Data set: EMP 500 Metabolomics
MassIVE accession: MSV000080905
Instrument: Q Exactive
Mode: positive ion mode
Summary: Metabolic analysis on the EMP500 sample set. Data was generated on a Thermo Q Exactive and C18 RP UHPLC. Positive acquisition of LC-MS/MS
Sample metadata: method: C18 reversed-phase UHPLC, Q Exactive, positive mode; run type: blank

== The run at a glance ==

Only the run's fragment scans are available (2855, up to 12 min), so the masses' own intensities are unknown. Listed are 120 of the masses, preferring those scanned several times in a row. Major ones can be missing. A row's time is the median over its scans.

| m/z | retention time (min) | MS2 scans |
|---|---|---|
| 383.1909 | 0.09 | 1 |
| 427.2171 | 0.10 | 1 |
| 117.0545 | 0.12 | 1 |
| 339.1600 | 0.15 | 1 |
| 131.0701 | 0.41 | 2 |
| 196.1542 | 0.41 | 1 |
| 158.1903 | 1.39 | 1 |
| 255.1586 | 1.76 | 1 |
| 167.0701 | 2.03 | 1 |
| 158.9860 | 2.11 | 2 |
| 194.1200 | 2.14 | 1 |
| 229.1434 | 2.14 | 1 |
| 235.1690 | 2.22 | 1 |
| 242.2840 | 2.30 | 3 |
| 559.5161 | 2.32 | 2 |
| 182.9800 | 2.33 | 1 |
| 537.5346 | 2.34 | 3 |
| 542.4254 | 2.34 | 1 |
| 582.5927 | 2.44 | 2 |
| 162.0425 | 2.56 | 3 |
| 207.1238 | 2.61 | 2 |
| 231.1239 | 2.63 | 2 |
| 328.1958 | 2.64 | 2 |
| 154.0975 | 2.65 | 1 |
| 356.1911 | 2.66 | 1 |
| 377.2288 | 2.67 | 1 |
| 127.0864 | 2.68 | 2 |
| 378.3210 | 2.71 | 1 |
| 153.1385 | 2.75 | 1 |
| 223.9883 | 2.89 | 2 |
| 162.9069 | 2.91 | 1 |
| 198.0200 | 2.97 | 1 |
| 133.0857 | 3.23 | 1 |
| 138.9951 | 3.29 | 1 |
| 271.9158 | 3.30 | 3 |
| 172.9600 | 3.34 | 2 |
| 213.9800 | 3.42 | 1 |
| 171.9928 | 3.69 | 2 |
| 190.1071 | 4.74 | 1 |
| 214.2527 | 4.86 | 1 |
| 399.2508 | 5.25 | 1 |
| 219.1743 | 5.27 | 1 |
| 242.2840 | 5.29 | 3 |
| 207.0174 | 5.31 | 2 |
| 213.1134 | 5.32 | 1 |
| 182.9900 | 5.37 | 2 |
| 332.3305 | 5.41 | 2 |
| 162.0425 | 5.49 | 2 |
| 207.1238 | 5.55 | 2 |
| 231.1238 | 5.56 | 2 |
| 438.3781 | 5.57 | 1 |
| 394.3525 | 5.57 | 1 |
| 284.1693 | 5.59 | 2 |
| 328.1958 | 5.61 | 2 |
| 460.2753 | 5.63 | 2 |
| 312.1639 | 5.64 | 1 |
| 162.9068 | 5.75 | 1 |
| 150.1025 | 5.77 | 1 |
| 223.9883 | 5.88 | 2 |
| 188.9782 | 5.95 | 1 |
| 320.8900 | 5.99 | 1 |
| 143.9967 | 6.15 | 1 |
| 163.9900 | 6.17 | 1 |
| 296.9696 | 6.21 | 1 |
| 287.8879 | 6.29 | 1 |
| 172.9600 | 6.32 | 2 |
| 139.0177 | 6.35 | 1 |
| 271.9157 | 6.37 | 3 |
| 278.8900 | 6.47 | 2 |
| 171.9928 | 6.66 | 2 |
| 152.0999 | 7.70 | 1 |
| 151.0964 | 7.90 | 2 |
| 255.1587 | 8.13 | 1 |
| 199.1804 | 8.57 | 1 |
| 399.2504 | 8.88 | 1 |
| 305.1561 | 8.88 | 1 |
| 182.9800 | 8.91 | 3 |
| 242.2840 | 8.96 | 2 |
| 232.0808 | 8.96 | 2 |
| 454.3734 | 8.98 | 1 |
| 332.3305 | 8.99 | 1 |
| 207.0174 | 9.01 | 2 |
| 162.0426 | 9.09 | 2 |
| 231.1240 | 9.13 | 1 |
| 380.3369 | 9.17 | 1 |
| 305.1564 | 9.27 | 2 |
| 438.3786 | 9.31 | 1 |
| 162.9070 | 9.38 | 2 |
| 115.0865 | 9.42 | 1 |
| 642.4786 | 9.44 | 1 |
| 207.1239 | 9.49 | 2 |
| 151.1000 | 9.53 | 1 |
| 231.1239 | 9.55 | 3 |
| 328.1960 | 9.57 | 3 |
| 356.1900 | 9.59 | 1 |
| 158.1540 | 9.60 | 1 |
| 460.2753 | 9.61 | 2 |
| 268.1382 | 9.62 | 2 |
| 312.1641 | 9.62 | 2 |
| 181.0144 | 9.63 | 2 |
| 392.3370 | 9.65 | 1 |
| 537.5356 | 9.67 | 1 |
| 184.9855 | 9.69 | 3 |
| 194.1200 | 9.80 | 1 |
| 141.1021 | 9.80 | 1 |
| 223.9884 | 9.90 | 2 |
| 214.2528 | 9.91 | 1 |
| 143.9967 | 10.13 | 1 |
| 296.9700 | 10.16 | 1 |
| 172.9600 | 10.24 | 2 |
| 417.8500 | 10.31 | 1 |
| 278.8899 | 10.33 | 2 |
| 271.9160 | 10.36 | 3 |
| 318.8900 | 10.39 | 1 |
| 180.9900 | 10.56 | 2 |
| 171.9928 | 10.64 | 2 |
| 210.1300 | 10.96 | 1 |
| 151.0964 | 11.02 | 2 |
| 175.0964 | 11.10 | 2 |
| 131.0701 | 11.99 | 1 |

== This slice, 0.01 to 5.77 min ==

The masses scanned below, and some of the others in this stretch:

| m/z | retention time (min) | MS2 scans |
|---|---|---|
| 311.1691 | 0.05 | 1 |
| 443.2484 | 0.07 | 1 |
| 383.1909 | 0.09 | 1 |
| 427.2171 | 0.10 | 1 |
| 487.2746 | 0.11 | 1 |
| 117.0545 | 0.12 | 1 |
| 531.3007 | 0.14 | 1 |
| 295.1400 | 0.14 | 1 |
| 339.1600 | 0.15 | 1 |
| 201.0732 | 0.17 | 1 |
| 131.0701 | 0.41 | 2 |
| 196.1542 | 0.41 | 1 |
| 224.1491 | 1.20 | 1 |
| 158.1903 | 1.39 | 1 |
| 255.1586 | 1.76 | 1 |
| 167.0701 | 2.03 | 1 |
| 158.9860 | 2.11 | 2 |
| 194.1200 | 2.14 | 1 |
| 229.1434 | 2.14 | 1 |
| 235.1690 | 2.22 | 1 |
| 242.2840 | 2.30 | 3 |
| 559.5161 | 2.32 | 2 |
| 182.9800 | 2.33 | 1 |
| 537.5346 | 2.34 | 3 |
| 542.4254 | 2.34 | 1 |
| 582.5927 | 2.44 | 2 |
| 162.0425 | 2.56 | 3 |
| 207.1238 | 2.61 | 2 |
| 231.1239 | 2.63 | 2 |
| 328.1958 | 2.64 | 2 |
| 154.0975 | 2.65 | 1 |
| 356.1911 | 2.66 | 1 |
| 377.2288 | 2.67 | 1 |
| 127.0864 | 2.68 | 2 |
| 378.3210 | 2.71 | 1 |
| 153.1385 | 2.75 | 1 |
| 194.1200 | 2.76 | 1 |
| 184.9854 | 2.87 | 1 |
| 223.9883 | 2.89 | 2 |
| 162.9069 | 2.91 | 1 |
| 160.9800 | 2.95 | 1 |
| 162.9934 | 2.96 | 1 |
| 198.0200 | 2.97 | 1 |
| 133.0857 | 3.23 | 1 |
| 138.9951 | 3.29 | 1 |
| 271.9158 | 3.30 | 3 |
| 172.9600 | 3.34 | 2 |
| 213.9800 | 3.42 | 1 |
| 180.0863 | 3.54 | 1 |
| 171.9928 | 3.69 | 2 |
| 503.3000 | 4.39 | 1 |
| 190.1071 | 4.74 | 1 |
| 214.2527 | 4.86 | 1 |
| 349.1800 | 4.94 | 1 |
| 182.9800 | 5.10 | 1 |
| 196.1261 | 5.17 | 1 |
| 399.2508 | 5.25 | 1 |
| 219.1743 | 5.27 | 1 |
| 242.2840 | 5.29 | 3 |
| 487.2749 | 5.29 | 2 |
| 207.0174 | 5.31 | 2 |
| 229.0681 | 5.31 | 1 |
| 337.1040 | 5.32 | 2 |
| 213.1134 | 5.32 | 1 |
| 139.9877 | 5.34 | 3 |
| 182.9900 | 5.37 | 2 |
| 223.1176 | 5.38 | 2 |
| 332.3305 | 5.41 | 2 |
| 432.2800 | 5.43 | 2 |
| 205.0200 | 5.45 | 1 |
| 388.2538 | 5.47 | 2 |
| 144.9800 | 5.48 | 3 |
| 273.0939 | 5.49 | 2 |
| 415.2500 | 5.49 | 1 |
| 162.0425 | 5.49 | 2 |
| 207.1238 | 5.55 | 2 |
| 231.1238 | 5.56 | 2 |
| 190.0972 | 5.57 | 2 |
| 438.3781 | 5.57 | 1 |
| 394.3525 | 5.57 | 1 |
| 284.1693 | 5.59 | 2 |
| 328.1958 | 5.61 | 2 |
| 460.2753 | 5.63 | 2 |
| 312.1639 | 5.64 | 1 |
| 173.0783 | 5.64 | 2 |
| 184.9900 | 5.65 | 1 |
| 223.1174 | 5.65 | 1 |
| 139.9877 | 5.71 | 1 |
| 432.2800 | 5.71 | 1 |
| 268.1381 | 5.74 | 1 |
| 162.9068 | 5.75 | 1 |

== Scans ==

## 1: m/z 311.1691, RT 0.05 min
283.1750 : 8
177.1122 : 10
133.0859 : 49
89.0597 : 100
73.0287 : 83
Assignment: [M+H]+ of C13H26O8, probably O=COCCOCCOCCOCCOCCOCCO. Confidence 0.71.
Candidates for C13H26O8 [M+H]+, with the chance of each: O=COCCOCCOCCOCCOCCOCCO: 71% | O=C(O)CCOCCOCCOCCOCCOCCO: 3% | none of these: 26%
Peak formulas, by exact mass: 283.1750 C12H27O7+ (CO lost) | 177.1122 C8H17O4+ (C5H10O4 lost) | 89.0597 C4H9O2+ | 73.0287 C3H5O2+

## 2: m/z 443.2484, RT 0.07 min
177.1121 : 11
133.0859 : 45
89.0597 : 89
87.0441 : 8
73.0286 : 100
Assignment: C19H39O11+; most likely C19H38O11 as [M+H]+. No structure assigned. Confidence 0.76.
Candidates for C19H38O11 [M+H]+, with the chance of each: O=COCCOCCOCCOCCOCCOCCOCCOCCOCCO (in silico): 17% | O=C(O)CCOCCOCCOCCOCCOCCOCCOCCOCCO: 5% | none of these: 78%
Peak formulas, by exact mass: 177.1121 C8H17O4+ | 89.0597 C4H9O2+ | 87.0441 C4H7O2+ | 73.0286 C3H5O2+

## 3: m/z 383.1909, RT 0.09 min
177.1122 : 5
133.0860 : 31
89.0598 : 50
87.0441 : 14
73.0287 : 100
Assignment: Best ion formula, uncertain: C16H31O10+. Confidence 0.62.
Candidates for C16H30O10 [M+H]+, with the chance of each: O=C(O)CCOCCOCCOCCOCCOCCOCCC(=O)O: 11% | O=COCCOCCOCCOCCOCCOCCOCCOC=O (in silico): 5% | none of these: 84%
Peak formulas, by exact mass: 177.1122 C8H17O4+ | 89.0598 C4H9O2+ | 87.0441 C4H7O2+ | 73.0287 C3H5O2+

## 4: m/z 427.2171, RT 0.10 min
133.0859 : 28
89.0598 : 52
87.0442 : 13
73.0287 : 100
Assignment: Tentative formulas, best first: C18H35O11+ 0.41. By mass alone: 89.0598 C4H9O2+, 87.0442 C4H7O2+, 73.0287 C3H5O2+. Commonly read as 89.0598 (polyethylene glycol unit), though other structures fit.

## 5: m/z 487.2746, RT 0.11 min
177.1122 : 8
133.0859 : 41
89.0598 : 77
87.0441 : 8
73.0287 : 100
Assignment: Best ion formula, uncertain: C21H43O12+. Confidence 0.54.
Candidates for C21H42O12 [M+H]+, with the chance of each: O=COCCOCCOCCOCCOCCOCCOCCOCCOCCOCCO (in silico): 14% | none of these: 86%
Peak formulas, by exact mass: 177.1122 C8H17O4+ | 89.0598 C4H9O2+ | 87.0441 C4H7O2+ | 73.0287 C3H5O2+

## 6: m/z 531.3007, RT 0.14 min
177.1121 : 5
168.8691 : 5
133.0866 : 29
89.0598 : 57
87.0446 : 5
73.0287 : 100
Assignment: Best ion formula, uncertain: C23H47O13+. Confidence 0.70.
Candidates for C23H46O13 [M+H]+, with the chance of each: O=C(O)CCOCCOCCOCCOCCOCCOCCOCCOCCOCCOCCO: 11% | O=COCCOCCOCCOCCOCCOCCOCCOCCOCCOCCOCCO (in silico): 7% | COC(=O)COCCOCCOCCOCCOCCOCCOCCOCCOCCOCCO: 6% | none of these: 76%
Peak formulas, by exact mass: 177.1121 C8H17O4+ | 89.0598 C4H9O2+ | 87.0446 C4H7O2+ | 73.0287 C3H5O2+

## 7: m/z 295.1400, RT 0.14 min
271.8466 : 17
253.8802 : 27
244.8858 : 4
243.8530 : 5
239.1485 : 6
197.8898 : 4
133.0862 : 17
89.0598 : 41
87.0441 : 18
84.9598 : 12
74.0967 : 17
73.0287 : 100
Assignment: By mass alone: 89.0598 C4H9O2+, 87.0441 C4H7O2+, 74.0967 C4H12N+, 73.0287 C3H5O2+. Commonly read as 89.0598 (polyethylene glycol unit), though other structures fit.

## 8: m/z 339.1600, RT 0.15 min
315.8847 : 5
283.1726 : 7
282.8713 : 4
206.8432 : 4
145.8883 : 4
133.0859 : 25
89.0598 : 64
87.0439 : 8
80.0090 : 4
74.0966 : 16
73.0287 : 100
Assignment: By mass alone: 89.0598 C4H9O2+, 87.0439 C4H7O2+, 74.0966 C4H12N+, 73.0287 C3H5O2+. Commonly read as 89.0598 (polyethylene glycol unit), though other structures fit.

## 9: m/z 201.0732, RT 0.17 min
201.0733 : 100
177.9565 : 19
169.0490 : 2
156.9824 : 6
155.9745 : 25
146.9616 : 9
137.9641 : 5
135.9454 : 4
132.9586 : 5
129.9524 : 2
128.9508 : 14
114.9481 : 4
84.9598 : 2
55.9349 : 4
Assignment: Likely inorganic or metal-containing ion. Confidence 0.80.

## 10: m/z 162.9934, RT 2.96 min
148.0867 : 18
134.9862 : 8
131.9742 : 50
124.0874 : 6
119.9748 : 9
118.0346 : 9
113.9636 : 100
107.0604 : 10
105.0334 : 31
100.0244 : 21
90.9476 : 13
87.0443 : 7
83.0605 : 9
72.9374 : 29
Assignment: Unassigned.

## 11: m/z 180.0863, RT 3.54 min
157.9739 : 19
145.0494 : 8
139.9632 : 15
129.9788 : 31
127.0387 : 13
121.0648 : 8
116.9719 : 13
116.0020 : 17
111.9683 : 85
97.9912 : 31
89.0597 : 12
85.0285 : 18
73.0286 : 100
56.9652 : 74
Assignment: C6H14NO5+; most likely C6H10O5 as [M+NH4]+. No structure assigned. Some main peaks are unassigned, so the spectrum may be mixed.

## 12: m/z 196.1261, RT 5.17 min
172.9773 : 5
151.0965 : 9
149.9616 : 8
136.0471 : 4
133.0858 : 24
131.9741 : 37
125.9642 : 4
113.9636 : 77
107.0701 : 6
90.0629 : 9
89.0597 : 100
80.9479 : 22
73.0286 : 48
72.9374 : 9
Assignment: No annotation.

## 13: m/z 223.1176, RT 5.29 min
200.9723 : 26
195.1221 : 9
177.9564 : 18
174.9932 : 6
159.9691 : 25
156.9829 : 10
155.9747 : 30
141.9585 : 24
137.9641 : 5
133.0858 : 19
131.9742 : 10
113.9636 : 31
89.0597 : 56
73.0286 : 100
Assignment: [M+H]+ of C9H18O6, probably 2-[2-[2-(2-hydroxyethoxy)ethoxy]ethoxy]ethyl formate, O=COCCOCCOCCOCCO. Confidence 0.77. Likely class: Carboxylic acids and derivatives.
Candidates for C9H18O6 [M+H]+, with the chance of each: 2-[2-[2-(2-hydroxyethoxy)ethoxy]ethoxy]ethyl formate, O=COCCOCCOCCOCCO: 77% | none of these: 23%
Peak formulas, by exact mass: 195.1221 C8H19O5+ (CO lost) | 89.0597 C4H9O2+ (C5H10O4 lost) | 73.0286 C3H5O2+ (C6H14O4 lost)

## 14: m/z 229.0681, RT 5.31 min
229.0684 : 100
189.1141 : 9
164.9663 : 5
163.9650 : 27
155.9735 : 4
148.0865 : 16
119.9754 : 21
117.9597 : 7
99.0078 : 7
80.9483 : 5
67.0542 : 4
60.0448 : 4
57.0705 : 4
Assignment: By mass alone: 148.0865 C8H10N3+, 67.0542 C5H7+, 60.0448 C2H6NO+.

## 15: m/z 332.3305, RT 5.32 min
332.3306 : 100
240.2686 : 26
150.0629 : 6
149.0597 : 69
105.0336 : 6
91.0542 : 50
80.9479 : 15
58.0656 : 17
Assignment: The ion is C23H42N+. Confidence 0.91.
Peak formulas, by exact mass: 332.3306 precursor | 240.2686 C16H34N+ (C7H8 lost) | 91.0542 C7H7+ | 58.0656 C3H8N+

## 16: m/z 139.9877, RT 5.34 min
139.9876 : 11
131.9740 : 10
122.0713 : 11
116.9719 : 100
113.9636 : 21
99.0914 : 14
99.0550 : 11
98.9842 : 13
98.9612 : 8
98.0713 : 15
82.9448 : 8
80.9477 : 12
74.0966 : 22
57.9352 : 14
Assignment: Likely inorganic or metal-containing ion. A better scan would help confirm this. Confidence 0.78.

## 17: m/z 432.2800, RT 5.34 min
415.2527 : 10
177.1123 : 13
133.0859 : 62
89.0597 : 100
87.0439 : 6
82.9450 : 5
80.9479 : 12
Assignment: [M+NH4]+ of C18H38O10, probably Nonaethylene glycol, OCCOCCOCCOCCOCCOCCOCCOCCOCCO. Confidence 0.87.
Candidates for C18H38O10 [M+NH4]+, with the chance of each: Nonaethylene glycol, OCCOCCOCCOCCOCCOCCOCCOCCOCCO: 87% | none of these: 13%
Peak formulas, by exact mass: 415.2527 C18H39O10+ (NH3 lost) | 177.1123 C8H17O4+ | 89.0597 C4H9O2+ | 87.0439 C4H7O2+

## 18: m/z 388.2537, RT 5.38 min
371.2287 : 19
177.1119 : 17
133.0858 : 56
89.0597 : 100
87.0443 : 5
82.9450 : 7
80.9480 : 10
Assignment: [M+NH4]+ of C16H34O9, probably Octaethylene glycol, OCCOCCOCCOCCOCCOCCOCCOCCO. Confidence 0.90.
Candidates for C16H34O9 [M+NH4]+, with the chance of each: Octaethylene glycol, OCCOCCOCCOCCOCCOCCOCCOCCO: 90% | none of these: 10%
Peak formulas, by exact mass: 177.1119 C8H17O4+ | 89.0597 C4H9O2+ | 87.0443 C4H7O2+

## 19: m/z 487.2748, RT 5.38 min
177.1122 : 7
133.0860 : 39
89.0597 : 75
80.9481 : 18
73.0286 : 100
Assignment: Best ion formula, uncertain: C21H43O12+. Confidence 0.54.
Candidates for C21H42O12 [M+H]+, with the chance of each: O=COCCOCCOCCOCCOCCOCCOCCOCCOCCOCCO (in silico): 14% | none of these: 86%
Peak formulas, by exact mass: 177.1122 C8H17O4+ | 89.0597 C4H9O2+ | 73.0286 C3H5O2+

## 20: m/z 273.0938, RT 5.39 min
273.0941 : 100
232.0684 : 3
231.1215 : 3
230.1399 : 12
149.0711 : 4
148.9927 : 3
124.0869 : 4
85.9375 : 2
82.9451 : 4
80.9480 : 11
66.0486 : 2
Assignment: Best ion formula, uncertain: C10H18NaO7+. This ion alone may not settle the call.

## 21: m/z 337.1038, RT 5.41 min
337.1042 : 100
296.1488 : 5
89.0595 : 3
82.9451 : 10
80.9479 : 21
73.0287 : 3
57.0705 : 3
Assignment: By mass alone: 89.0595 C4H9O2+, 73.0287 C3H5O2+. Commonly read as 89.0595 (polyethylene glycol unit), though other structures fit.

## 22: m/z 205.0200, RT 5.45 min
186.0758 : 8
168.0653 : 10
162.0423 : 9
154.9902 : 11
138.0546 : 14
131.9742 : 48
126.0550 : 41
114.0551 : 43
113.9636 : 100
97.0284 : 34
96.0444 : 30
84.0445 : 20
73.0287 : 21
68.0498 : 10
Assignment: Reads as iron adduct ion (FeC4H13N4S+). Confidence 0.59.

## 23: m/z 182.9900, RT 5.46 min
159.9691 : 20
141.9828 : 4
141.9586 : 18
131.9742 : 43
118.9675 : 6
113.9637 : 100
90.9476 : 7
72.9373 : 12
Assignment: Likely inorganic or metal-containing ion. Confidence 0.80.

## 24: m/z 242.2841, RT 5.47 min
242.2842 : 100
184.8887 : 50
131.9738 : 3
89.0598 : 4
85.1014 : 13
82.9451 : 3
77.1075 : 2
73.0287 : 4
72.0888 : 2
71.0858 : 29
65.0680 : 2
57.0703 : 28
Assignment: The ion is C16H36N+. A better scan would help confirm this. Confidence 0.97.
Peak formulas, by exact mass: 242.2842 precursor | 85.1014 C6H13+ (C10H23N lost) | 71.0858 C5H11+ (C11H25N lost) | 57.0703 C4H9+ (C12H27N lost)

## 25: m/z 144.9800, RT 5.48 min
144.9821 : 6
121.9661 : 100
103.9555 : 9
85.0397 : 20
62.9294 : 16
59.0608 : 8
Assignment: Unassigned.

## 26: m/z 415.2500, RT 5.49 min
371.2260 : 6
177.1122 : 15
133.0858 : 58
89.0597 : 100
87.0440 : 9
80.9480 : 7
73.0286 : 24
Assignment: Tentative formulas, best first: C22H39O5S+ 0.88. If right, neutral C22H38O5S, [M+H]+. Assuming C22H39O5S+: peaks explained: 371.2260 C20H35O4S+, 87.0440 C4H7O2+, 73.0286 C3H5O2+.

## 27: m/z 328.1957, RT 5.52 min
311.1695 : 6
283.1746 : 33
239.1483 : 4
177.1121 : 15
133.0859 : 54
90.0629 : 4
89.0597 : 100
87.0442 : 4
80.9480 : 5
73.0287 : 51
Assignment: [M+NH4]+ of C13H26O8; a weak lead is O=COCCOCCOCCOCCOCCOCCO or something close to it. Confidence 0.52. Likely class: Carboxylic acids and derivatives.
Candidates for C13H26O8 [M+NH4]+, with the chance of each: O=COCCOCCOCCOCCOCCOCCO: 44% | none of these: 56%
Peak formulas, by exact mass: 311.1695 C13H27O8+ (NH3 lost) | 283.1746 C12H27O7+ (CH3NO lost) | 239.1483 C10H23O6+ (C3H7NO2 lost) | 177.1121 C8H17O4+ (C5H13NO4 lost) | 89.0597 C4H9O2+ | 87.0442 C4H7O2+ | 73.0287 C3H5O2+

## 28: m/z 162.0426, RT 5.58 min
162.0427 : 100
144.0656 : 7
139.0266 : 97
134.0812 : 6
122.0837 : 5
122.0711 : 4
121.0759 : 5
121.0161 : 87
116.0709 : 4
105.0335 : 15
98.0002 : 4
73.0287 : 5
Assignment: Reads as calcium adduct ion (CaC2H10N4O2+). Confidence 0.67.

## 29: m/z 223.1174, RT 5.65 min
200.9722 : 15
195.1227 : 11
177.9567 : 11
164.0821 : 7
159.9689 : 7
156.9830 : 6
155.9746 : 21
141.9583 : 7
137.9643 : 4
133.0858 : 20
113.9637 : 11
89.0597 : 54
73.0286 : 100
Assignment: [M+H]+ of C9H18O6, probably 2-[2-[2-(2-hydroxyethoxy)ethoxy]ethoxy]ethyl formate, O=COCCOCCOCCOCCO. Confidence 0.77.
Candidates for C9H18O6 [M+H]+, with the chance of each: 2-[2-[2-(2-hydroxyethoxy)ethoxy]ethoxy]ethyl formate, O=COCCOCCOCCOCCO: 77% | none of these: 23%
Peak formulas, by exact mass: 195.1227 C8H19O5+ (CO lost) | 89.0597 C4H9O2+ (C5H10O4 lost) | 73.0286 C3H5O2+ (C6H14O4 lost)

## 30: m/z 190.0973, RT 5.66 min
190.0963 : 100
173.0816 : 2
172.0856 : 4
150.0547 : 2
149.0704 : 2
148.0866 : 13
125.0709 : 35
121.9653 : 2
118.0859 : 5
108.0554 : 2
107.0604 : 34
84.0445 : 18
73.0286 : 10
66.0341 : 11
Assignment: C10H12N3O+; most likely C10H11N3O as [M+H]+. No structure assigned. Confidence 0.71.
Candidates for C10H11N3O [M+H]+, with the chance of each: Cc1cc(C)n2c(=O)cc(C)nc2n1 (in silico): 11% | none of these: 89%
Peak formulas, by exact mass: 190.0963 precursor | 149.0704 C8H9N2O+ (C2H3N lost) | 148.0866 C8H10N3+ (C2H2O lost) | 125.0709 C6H9N2O+ (C4H3N lost) | 108.0554 C5H6N3+ (C5H6O lost) | 107.0604 C6H7N2+ (C4H5NO lost) | 84.0445 C4H6NO+ (C6H6N2 lost) | 66.0341 C4H4N+ (C6H8N2O lost)

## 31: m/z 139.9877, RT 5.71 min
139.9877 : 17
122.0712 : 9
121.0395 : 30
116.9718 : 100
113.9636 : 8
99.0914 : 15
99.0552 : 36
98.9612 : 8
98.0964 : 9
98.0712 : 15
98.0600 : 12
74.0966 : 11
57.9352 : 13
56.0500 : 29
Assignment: Reads as nickel adduct ion (NiC4H6N2+). Confidence 0.60.

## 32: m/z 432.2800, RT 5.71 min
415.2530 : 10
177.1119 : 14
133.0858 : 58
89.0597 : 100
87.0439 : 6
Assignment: [M+NH4]+ of C18H38O10, probably Nonaethylene glycol, OCCOCCOCCOCCOCCOCCOCCOCCOCCO. Confidence 0.88.
Candidates for C18H38O10 [M+NH4]+, with the chance of each: Nonaethylene glycol, OCCOCCOCCOCCOCCOCCOCCOCCOCCO: 88% | none of these: 12%
Peak formulas, by exact mass: 415.2530 C18H39O10+ (NH3 lost) | 177.1119 C8H17O4+ | 89.0597 C4H9O2+ | 87.0439 C4H7O2+

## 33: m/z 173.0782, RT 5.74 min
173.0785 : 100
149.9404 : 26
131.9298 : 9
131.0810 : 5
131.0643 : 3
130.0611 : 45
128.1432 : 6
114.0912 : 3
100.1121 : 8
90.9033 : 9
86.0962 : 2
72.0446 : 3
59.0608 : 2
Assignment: By mass alone: 131.0810 C5H11N2O2+.

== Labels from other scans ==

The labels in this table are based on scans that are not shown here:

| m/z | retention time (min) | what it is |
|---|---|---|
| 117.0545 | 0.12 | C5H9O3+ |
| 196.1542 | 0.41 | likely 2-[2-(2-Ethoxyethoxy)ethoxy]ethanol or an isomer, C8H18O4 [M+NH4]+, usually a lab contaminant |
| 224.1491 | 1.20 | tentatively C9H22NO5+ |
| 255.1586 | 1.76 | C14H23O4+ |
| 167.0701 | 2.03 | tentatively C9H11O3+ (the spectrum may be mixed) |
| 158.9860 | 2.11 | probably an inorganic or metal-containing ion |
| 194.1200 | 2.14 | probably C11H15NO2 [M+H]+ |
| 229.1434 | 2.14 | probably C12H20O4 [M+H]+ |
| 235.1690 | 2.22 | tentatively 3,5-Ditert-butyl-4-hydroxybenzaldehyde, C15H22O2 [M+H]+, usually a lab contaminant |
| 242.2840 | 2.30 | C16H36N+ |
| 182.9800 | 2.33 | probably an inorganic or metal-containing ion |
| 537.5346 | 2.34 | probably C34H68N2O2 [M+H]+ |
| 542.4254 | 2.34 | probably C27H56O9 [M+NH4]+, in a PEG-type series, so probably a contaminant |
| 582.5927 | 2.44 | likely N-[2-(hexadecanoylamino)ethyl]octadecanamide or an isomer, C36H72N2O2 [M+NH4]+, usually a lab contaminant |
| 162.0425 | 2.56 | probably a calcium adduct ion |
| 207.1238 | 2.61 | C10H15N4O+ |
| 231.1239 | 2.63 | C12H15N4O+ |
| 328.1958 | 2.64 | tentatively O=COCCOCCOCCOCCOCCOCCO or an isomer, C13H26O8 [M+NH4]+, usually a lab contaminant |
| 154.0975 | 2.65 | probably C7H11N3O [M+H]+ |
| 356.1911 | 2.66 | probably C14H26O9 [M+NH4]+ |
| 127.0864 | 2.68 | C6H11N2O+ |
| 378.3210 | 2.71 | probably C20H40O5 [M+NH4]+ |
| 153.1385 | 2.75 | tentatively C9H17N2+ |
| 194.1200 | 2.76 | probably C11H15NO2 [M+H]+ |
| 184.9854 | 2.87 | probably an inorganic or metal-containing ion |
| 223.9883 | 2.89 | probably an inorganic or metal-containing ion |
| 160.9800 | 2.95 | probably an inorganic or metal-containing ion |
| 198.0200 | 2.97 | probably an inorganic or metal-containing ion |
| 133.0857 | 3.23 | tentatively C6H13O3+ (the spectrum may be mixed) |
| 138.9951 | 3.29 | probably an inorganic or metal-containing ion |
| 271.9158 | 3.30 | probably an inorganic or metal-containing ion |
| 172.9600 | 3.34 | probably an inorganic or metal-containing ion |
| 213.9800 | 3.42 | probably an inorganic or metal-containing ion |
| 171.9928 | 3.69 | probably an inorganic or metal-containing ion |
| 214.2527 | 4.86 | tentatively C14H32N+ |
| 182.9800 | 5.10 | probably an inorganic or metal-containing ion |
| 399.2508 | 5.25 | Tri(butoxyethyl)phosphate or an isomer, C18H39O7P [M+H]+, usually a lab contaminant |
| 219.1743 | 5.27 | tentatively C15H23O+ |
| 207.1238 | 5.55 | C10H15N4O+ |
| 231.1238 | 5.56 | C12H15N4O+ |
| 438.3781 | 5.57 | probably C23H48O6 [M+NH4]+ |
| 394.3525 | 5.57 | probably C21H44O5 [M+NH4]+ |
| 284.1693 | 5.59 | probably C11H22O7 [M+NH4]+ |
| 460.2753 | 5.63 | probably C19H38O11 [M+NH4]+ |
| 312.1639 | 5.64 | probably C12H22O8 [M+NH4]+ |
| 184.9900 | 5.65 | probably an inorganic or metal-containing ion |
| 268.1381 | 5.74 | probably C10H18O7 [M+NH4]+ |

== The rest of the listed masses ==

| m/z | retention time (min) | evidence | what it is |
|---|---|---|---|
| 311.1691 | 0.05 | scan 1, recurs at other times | likely O=COCCOCCOCCOCCOCCOCCO, C13H26O8 [M+H]+, usually a lab contaminant (perhaps background, or a peak's tail) |
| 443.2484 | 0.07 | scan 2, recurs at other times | probably C19H38O11 [M+H]+ (perhaps background, or a peak's tail) |
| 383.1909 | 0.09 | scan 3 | tentatively C16H31O10+ |
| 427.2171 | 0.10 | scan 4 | unassigned |
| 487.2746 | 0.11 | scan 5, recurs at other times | tentatively C21H43O12+ (perhaps background, or a peak's tail) |
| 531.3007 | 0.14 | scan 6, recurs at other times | tentatively C23H47O13+ (perhaps background, or a peak's tail) |
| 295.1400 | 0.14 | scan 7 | unassigned |
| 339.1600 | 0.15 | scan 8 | unassigned |
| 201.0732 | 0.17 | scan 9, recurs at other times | probably an inorganic or metal-containing ion (perhaps background, or a peak's tail) |
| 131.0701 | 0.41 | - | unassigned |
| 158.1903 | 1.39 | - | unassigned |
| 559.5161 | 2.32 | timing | probably [M+Na]+ of the molecule that gives 537.5346 (C34H68N2O2) |
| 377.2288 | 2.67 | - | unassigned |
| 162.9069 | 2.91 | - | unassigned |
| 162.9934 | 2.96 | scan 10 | unassigned |
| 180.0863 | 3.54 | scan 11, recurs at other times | probably C6H10O5 [M+NH4]+ (the spectrum may be mixed) (perhaps background, or a peak's tail) |
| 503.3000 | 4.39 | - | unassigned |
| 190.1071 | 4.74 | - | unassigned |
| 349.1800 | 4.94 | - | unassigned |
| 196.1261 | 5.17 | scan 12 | unassigned |
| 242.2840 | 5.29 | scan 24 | probably C16H36N+ |
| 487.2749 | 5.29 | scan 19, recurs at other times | tentatively C21H43O12+ (perhaps background, or a peak's tail) |
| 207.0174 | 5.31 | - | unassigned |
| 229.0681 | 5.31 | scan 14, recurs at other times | unassigned (perhaps background, or a peak's tail) |
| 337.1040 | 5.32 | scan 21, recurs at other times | unassigned (perhaps background, or a peak's tail) |
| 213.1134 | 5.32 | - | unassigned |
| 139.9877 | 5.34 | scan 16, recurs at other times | probably an inorganic or metal-containing ion (perhaps background, or a peak's tail) |
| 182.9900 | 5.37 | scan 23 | probably an inorganic or metal-containing ion |
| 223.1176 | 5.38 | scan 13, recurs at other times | likely 2-[2-[2-(2-hydroxyethoxy)ethoxy]ethoxy]ethyl formate, C9H18O6 [M+H]+, usually a lab contaminant (perhaps background, or a peak's tail) |
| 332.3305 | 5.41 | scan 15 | C23H42N+ |
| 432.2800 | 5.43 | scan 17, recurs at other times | likely Nonaethylene glycol, C18H38O10 [M+NH4]+, usually a lab contaminant (perhaps background, or a peak's tail) |
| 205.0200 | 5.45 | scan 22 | probably an iron adduct ion |
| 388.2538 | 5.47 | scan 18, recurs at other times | likely Octaethylene glycol, C16H34O9 [M+NH4]+, usually a lab contaminant (perhaps background, or a peak's tail) |
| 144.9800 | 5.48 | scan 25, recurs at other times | unassigned (perhaps background, or a peak's tail) |
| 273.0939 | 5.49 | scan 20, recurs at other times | tentatively C10H18NaO7+ (perhaps background, or a peak's tail) |
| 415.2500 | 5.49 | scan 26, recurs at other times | unassigned (perhaps background, or a peak's tail) |
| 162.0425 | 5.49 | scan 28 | probably a calcium adduct ion |
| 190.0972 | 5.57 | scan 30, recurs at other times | probably C10H11N3O [M+H]+ (perhaps background, or a peak's tail) |
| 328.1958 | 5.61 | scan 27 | tentatively O=COCCOCCOCCOCCOCCOCCO or an isomer, C13H26O8 [M+NH4]+, usually a lab contaminant |
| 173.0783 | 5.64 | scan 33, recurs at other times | unassigned (perhaps background, or a peak's tail) |
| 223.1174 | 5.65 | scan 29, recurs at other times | likely 2-[2-[2-(2-hydroxyethoxy)ethoxy]ethoxy]ethyl formate, C9H18O6 [M+H]+, usually a lab contaminant (perhaps background, or a peak's tail) |
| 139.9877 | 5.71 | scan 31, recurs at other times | probably a nickel adduct ion (perhaps background, or a peak's tail) |
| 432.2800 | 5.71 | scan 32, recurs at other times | likely Nonaethylene glycol, C18H38O10 [M+NH4]+, usually a lab contaminant (perhaps background, or a peak's tail) |
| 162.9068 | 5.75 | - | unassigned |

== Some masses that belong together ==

- At 2.34 min, 2 masses probably come from one molecule, C34H68N2O2: 537.5346 [M+H]+ and 559.5161 [M+Na]+.